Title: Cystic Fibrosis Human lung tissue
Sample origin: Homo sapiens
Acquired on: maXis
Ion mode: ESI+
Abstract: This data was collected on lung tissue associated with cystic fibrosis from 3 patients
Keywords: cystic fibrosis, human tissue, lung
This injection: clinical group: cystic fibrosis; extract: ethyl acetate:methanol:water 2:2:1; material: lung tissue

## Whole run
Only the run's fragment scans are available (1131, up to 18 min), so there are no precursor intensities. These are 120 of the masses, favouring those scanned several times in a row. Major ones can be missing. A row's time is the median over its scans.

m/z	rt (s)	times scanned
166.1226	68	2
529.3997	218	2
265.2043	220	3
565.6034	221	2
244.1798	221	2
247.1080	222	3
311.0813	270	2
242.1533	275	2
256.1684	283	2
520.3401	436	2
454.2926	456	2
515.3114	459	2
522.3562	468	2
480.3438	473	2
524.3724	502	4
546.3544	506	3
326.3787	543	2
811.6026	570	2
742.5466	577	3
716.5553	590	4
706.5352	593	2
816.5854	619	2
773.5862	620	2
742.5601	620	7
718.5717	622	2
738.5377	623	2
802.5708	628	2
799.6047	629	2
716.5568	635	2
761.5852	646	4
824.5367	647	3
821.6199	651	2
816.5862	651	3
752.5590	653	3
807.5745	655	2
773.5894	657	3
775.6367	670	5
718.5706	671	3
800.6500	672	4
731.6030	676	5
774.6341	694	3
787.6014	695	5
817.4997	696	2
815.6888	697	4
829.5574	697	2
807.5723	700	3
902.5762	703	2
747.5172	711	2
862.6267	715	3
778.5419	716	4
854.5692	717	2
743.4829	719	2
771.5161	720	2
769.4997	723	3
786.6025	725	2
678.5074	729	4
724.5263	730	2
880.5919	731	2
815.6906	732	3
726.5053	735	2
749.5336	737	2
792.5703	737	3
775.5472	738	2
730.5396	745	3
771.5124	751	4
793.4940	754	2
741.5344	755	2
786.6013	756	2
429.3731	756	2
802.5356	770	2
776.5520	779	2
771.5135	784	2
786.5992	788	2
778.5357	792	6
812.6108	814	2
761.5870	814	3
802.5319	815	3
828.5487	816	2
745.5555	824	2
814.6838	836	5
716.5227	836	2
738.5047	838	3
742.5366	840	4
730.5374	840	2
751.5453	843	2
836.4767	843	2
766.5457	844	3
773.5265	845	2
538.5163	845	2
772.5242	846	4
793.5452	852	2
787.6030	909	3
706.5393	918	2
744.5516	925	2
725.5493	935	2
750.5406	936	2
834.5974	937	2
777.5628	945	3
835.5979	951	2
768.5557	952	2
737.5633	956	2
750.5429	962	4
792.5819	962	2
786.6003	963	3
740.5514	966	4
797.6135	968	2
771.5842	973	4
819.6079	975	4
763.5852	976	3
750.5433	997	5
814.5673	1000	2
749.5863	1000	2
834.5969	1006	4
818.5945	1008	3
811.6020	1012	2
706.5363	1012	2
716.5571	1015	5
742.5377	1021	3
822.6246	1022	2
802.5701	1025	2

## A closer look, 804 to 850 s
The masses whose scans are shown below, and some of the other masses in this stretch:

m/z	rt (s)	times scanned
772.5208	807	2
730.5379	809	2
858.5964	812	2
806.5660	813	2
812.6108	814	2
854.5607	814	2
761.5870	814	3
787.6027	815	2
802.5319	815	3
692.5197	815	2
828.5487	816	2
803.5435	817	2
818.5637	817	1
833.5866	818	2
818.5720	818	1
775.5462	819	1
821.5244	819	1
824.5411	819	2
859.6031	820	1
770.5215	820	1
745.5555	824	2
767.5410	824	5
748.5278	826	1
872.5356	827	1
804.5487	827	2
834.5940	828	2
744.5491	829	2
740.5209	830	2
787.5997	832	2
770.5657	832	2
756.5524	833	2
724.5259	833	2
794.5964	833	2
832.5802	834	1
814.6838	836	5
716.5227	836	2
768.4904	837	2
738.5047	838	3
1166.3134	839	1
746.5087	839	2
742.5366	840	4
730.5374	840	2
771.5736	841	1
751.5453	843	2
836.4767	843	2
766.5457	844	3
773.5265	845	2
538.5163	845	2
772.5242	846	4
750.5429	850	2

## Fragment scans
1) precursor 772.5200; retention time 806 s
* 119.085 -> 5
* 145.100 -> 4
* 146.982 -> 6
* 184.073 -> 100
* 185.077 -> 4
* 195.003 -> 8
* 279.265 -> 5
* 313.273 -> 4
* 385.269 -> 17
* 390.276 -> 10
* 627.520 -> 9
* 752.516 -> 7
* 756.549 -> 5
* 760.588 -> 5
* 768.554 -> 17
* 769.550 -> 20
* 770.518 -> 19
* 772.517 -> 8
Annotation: A weak lead: PS 35:3, C41H74NO10P, [M+H]+. This scan alone may not settle the call.
Annotated peaks:
  772.517 = C41H75NO10P+ (precursor)
  627.520 = C37H71O7+
  313.273 = C19H37O3+
  119.085 = C9H11+

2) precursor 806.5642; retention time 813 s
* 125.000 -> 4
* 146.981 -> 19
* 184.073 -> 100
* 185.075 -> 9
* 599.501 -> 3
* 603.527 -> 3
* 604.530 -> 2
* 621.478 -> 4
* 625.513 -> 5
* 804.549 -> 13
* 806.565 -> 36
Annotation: Ion C46H81NO8P+, likely [M+H]+ of C46H80NO8P; structure open. Likely class: Glycerophospholipids.

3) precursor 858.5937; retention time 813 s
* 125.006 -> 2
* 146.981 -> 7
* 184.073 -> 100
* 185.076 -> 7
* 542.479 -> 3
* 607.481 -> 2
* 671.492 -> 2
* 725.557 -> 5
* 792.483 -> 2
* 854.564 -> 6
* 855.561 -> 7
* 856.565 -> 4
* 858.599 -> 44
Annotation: Lipid PC 42:8 (C50H84NO8P, [M+H]+); chains and positions are not fixed.

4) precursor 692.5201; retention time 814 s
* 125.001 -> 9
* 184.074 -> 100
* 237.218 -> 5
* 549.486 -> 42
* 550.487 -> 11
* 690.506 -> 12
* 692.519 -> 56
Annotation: PC 29:0, C37H74NO8P, [M+H]+; phosphatidylcholine by its class-specific fragments.
Annotated peaks:
  692.519 = C37H75NO8P+ (precursor)
  549.486 = C35H65O4+

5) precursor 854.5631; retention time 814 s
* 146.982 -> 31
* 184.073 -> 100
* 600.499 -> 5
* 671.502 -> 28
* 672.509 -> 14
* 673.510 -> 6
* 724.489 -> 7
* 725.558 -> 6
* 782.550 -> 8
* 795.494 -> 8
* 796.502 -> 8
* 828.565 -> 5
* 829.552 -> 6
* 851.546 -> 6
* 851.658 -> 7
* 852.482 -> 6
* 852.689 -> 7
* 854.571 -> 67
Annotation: Composition C48H82NNaO8P+; not identified further. Likely class: Glycerophospholipids.
Annotated peaks:
  854.571 = C48H82NNaO8P+ (precursor)
  795.494 = C45H73NaO8P+

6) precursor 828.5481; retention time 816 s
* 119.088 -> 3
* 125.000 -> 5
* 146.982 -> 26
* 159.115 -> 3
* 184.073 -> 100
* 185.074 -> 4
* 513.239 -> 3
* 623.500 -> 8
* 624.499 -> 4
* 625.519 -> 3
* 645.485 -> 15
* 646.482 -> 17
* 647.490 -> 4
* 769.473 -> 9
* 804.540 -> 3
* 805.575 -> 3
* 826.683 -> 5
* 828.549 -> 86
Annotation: Tentative composition C46H80NNaO8P+. Likely class: Glycerophospholipids.
Annotated peaks:
  828.549 = C46H80NNaO8P+ (precursor)
  769.473 = C43H71NaO8P+

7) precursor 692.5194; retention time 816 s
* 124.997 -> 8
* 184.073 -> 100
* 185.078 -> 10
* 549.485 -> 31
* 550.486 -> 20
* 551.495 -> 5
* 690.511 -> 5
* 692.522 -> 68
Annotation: Composition C37H75NO8P+; not identified further. Likely class: Glycerophospholipids.
Annotated peaks:
  692.522 = C37H75NO8P+ (precursor)
  550.486 = C34H64NO4+

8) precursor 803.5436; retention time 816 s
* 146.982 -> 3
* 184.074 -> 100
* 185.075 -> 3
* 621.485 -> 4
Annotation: Probably PC 38:8, C46H76NO8P, as [M+H]+. What was isolated is the M+1 isotope of that ion.

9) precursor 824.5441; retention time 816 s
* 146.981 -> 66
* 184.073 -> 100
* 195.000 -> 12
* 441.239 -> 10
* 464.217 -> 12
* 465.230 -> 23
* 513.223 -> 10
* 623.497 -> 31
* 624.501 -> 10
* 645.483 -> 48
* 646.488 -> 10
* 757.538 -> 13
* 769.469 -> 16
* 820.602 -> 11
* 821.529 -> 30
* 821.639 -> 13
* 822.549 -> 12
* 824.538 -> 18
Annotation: Tentative composition C45H79NO10P+.
Annotated peaks:
  824.538 = C45H79NO10P+ (precursor)
  757.538 = C42H78O9P+
  513.223 = C25H38O9P+

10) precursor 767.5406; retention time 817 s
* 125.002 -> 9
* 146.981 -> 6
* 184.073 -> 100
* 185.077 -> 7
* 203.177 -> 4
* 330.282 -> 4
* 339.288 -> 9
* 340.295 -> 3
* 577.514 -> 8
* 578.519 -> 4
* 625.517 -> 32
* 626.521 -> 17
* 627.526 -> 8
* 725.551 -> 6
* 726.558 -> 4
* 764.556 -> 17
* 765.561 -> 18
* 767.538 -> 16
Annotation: Tentative composition C43H77NO8P+. What was isolated is the M+1 isotope of that ion.

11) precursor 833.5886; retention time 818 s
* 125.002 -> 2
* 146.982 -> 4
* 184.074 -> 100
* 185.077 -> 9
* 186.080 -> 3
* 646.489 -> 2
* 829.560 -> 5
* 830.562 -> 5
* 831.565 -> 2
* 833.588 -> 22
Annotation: Probably PC 40:7, C48H82NO8P, as [M+H]+. What was isolated is the M+1 isotope of that ion.

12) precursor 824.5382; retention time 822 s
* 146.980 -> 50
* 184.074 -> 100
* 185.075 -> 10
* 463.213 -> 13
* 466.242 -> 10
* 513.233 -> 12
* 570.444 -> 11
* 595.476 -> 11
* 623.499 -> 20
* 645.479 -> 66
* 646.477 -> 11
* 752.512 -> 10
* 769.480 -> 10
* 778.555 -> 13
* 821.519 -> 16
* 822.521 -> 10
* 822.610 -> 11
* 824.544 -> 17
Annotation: Tentative composition C43H80NNaO10P+. Another ion of the same compound would help confirm this.
Annotated peaks:
  824.544 = C43H80NNaO10P+ (precursor)
  463.213 = C21H36O9P+

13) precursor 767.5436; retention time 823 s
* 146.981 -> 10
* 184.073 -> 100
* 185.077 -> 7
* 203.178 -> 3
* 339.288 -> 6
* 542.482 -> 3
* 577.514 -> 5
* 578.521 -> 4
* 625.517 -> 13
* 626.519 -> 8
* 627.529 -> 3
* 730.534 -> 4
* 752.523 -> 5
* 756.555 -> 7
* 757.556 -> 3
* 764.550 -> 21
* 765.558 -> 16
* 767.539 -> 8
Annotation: Tentative composition C43H77NO8P+. Likely class: Glycerophospholipids. What was isolated is the M+1 isotope of that ion.

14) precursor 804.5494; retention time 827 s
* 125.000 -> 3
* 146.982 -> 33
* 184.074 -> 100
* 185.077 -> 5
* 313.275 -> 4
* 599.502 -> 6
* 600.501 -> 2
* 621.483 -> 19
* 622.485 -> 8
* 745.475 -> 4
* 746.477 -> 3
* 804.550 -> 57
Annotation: Composition C44H80NNaO8P+; not identified further. Likely class: Glycerophospholipids.
Annotated peaks:
  804.550 = C44H80NNaO8P+ (precursor)
  313.275 = C19H37O3+

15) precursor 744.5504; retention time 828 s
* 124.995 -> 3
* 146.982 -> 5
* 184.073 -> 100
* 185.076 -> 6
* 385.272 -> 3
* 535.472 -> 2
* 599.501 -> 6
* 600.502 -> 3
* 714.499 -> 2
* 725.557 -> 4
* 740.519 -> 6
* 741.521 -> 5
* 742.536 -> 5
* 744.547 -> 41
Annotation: Ion C41H79NO8P+, likely [M+H]+ of C41H78NO8P; structure open. Likely class: Glycerophospholipids.

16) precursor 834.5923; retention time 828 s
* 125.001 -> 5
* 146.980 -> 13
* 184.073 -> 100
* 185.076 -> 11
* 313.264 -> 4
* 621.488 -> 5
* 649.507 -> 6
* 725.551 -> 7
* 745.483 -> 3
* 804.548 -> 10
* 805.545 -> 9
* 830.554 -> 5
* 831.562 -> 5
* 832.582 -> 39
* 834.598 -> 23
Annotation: Ion C48H85NO8P+, likely [M+H]+ of C48H84NO8P; structure open. Likely class: Glycerophospholipids.
Annotated peaks:
  834.598 = C48H85NO8P+ (precursor)
  804.548 = C46H79NO8P+
  725.551 = C42H78O7P+

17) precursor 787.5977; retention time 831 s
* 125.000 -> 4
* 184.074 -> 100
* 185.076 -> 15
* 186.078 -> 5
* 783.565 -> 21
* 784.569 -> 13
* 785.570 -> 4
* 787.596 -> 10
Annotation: Tentative composition C44H85NO8P+. What was isolated is the M+1 isotope of that ion.

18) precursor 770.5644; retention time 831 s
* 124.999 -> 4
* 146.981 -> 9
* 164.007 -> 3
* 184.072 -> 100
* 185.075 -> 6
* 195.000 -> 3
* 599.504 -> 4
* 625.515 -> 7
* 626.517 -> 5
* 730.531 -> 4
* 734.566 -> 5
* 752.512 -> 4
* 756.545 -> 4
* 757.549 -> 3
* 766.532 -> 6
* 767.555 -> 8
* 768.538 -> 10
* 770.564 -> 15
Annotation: Tentative composition C43H81NO8P+.

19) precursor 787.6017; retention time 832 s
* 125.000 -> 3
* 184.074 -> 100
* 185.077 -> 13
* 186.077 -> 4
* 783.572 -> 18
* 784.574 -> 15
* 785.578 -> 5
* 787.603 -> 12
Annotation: Tentative composition C44H85NO8P+. Likely class: Glycerophospholipids. What was isolated is the M+1 isotope of that ion.

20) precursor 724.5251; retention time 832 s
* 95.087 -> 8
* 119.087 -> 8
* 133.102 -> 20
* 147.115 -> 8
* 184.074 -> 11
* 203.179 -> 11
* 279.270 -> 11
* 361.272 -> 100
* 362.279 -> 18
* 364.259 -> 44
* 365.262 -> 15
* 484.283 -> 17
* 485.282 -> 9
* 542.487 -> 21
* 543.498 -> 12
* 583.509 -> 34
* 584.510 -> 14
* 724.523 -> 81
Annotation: Composition C41H75NO7P+; not identified further. Likely class: Glycerophospholipids.
Annotated peaks:
  724.523 = C41H75NO7P+ (precursor)
  583.509 = C39H67O3+
  484.283 = C25H43NO6P+
  364.259 = C18H39NO4P+
  362.279 = C19H41NO3P+
  361.272 = C23H37O3+
  279.270 = C19H35O+
  203.179 = C15H23+
  133.102 = C10H13+
  119.087 = C9H11+

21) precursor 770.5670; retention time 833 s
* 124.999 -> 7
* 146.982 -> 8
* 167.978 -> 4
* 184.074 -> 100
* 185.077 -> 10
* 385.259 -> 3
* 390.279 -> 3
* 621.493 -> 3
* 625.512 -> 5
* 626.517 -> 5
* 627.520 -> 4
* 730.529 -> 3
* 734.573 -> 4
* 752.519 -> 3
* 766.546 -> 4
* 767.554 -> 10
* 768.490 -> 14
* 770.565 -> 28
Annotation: Ion C43H81NO8P+, likely [M+H]+ of C43H80NO8P; structure open.

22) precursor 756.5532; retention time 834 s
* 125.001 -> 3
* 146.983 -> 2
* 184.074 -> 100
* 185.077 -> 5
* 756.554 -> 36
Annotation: Ion C42H79NO8P+, likely [M+H]+ of C42H78NO8P; structure open. Likely class: Glycerophospholipids.

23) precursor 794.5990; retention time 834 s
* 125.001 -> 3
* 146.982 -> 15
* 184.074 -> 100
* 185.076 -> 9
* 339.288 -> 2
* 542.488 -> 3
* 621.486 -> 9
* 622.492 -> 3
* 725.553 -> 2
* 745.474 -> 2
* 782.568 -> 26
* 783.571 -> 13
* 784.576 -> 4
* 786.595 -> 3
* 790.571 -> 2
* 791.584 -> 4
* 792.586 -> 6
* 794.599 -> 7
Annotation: A weak lead: PC O-38:5, C46H84NO7P, [M+H]+. This scan alone may not settle the call.
Annotated peaks:
  794.599 = C46H85NO7P+ (precursor)
  621.486 = C34H70O7P+

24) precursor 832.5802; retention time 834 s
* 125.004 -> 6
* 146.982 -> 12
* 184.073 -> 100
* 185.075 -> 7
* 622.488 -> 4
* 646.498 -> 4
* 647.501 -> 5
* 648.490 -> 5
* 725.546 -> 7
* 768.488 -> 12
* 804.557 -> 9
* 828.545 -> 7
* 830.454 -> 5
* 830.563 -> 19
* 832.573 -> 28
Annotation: Ion C48H83NO8P+, likely [M+H]+ of C48H82NO8P; structure open. Likely class: Glycerophospholipids.
Annotated peaks:
  804.557 = C46H79NO8P+
  725.546 = C42H78O7P+
  646.498 = C39H69NO4P+

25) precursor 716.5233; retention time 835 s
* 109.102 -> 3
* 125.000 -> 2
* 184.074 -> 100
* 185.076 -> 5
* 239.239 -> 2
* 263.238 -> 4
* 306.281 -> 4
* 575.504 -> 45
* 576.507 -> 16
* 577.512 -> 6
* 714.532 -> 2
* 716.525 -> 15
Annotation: Composition C39H75NO8P+; not identified further. Likely class: Glycerophospholipids.
Annotated peaks:
  716.525 = C39H75NO8P+ (precursor)
  575.504 = C37H67O4+

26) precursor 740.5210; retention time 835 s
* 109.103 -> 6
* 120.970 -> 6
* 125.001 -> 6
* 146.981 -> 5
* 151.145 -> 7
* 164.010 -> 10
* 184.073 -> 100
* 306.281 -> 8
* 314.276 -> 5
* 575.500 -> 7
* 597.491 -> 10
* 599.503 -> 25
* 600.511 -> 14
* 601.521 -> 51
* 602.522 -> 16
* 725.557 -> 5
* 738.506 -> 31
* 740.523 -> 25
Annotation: Composition C41H75NO8P+; not identified further. Likely class: Glycerophospholipids.
Annotated peaks:
  740.523 = C41H75NO8P+ (precursor)
  601.521 = C39H69O4+
  600.511 = C35H71NO4P+
  599.503 = C39H67O4+
  306.281 = C20H36NO+
  164.010 = C4H7NO4P+
  120.970 = C2H2O4P+
  109.103 = C8H13+

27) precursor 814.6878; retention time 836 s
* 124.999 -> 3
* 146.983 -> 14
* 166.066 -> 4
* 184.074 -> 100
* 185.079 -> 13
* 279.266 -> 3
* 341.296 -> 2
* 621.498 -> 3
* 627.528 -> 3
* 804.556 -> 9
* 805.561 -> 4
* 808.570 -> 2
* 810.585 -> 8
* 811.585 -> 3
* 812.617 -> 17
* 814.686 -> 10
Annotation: A weak lead: SM 42:2;O2, C47H93N2O6P, [M+H]+. What was isolated is the M+1 isotope of that ion.

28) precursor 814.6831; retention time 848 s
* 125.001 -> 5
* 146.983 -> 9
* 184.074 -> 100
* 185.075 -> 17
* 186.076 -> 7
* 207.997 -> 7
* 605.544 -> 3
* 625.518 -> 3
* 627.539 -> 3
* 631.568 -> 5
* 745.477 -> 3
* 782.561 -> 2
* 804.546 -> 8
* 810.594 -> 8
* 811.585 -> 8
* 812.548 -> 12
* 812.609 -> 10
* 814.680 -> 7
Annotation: Tentative composition C47H94N2O6P+. What was isolated is the M+1 isotope of that ion.

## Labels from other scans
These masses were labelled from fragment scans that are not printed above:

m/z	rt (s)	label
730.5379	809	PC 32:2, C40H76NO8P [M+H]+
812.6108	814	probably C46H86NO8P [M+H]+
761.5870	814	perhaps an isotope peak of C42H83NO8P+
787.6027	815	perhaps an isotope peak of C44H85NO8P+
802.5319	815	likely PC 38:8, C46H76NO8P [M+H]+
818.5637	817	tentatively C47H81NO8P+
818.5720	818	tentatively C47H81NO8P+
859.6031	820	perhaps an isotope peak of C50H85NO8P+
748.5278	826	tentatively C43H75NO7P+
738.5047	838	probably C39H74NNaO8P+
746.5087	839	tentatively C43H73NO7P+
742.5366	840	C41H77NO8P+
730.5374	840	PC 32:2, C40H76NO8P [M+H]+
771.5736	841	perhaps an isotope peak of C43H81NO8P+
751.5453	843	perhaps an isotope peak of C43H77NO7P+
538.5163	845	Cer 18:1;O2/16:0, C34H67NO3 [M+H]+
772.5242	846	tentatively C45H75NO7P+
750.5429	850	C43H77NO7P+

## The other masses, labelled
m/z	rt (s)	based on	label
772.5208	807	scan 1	tentatively PS 35:3, C41H74NO10P [M+H]+
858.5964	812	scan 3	PC 42:8, C50H84NO8P [M+H]+
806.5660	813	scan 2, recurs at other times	probably C46H80NO8P [M+H]+ (perhaps background, or a peak's tail)
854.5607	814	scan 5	C48H82NNaO8P+
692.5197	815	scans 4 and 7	PC 29:0, C37H74NO8P [M+H]+
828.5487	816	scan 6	tentatively C46H80NNaO8P+
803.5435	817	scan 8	perhaps an isotope peak of C46H77NO8P+
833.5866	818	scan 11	perhaps an isotope peak of C48H83NO8P+
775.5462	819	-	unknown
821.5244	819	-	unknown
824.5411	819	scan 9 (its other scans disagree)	tentatively C45H79NO10P+
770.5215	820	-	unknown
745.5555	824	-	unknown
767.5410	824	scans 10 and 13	perhaps an isotope peak of C43H77NO8P+
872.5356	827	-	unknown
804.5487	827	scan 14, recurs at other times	C44H80NNaO8P+ (perhaps background, or a peak's tail)
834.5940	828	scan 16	probably C48H84NO8P [M+H]+
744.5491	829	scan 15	probably C41H78NO8P [M+H]+
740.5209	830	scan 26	C41H75NO8P+
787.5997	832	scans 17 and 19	perhaps an isotope peak of C44H85NO8P+
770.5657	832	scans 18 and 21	probably C43H80NO8P [M+H]+
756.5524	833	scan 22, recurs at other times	probably C42H78NO8P [M+H]+ (perhaps background, or a peak's tail)
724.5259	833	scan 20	C41H75NO7P+
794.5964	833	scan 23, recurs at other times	tentatively PC O-38:5, C46H84NO7P [M+H]+ (perhaps background, or a peak's tail)
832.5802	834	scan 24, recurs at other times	probably C48H82NO8P [M+H]+ (perhaps background, or a peak's tail)
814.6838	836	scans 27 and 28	perhaps an isotope peak of C47H94N2O6P+
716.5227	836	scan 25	C39H75NO8P+
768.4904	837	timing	probably [M+K]+ of the molecule that gives 730.5374 (PC 32:2)
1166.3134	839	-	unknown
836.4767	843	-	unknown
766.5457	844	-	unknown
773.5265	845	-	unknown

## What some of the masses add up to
- At 840 s, 2 masses probably come from one molecule, PC 32:2 (C40H76NO8P): 730.5374 [M+H]+ and 768.4904 [M+K]+.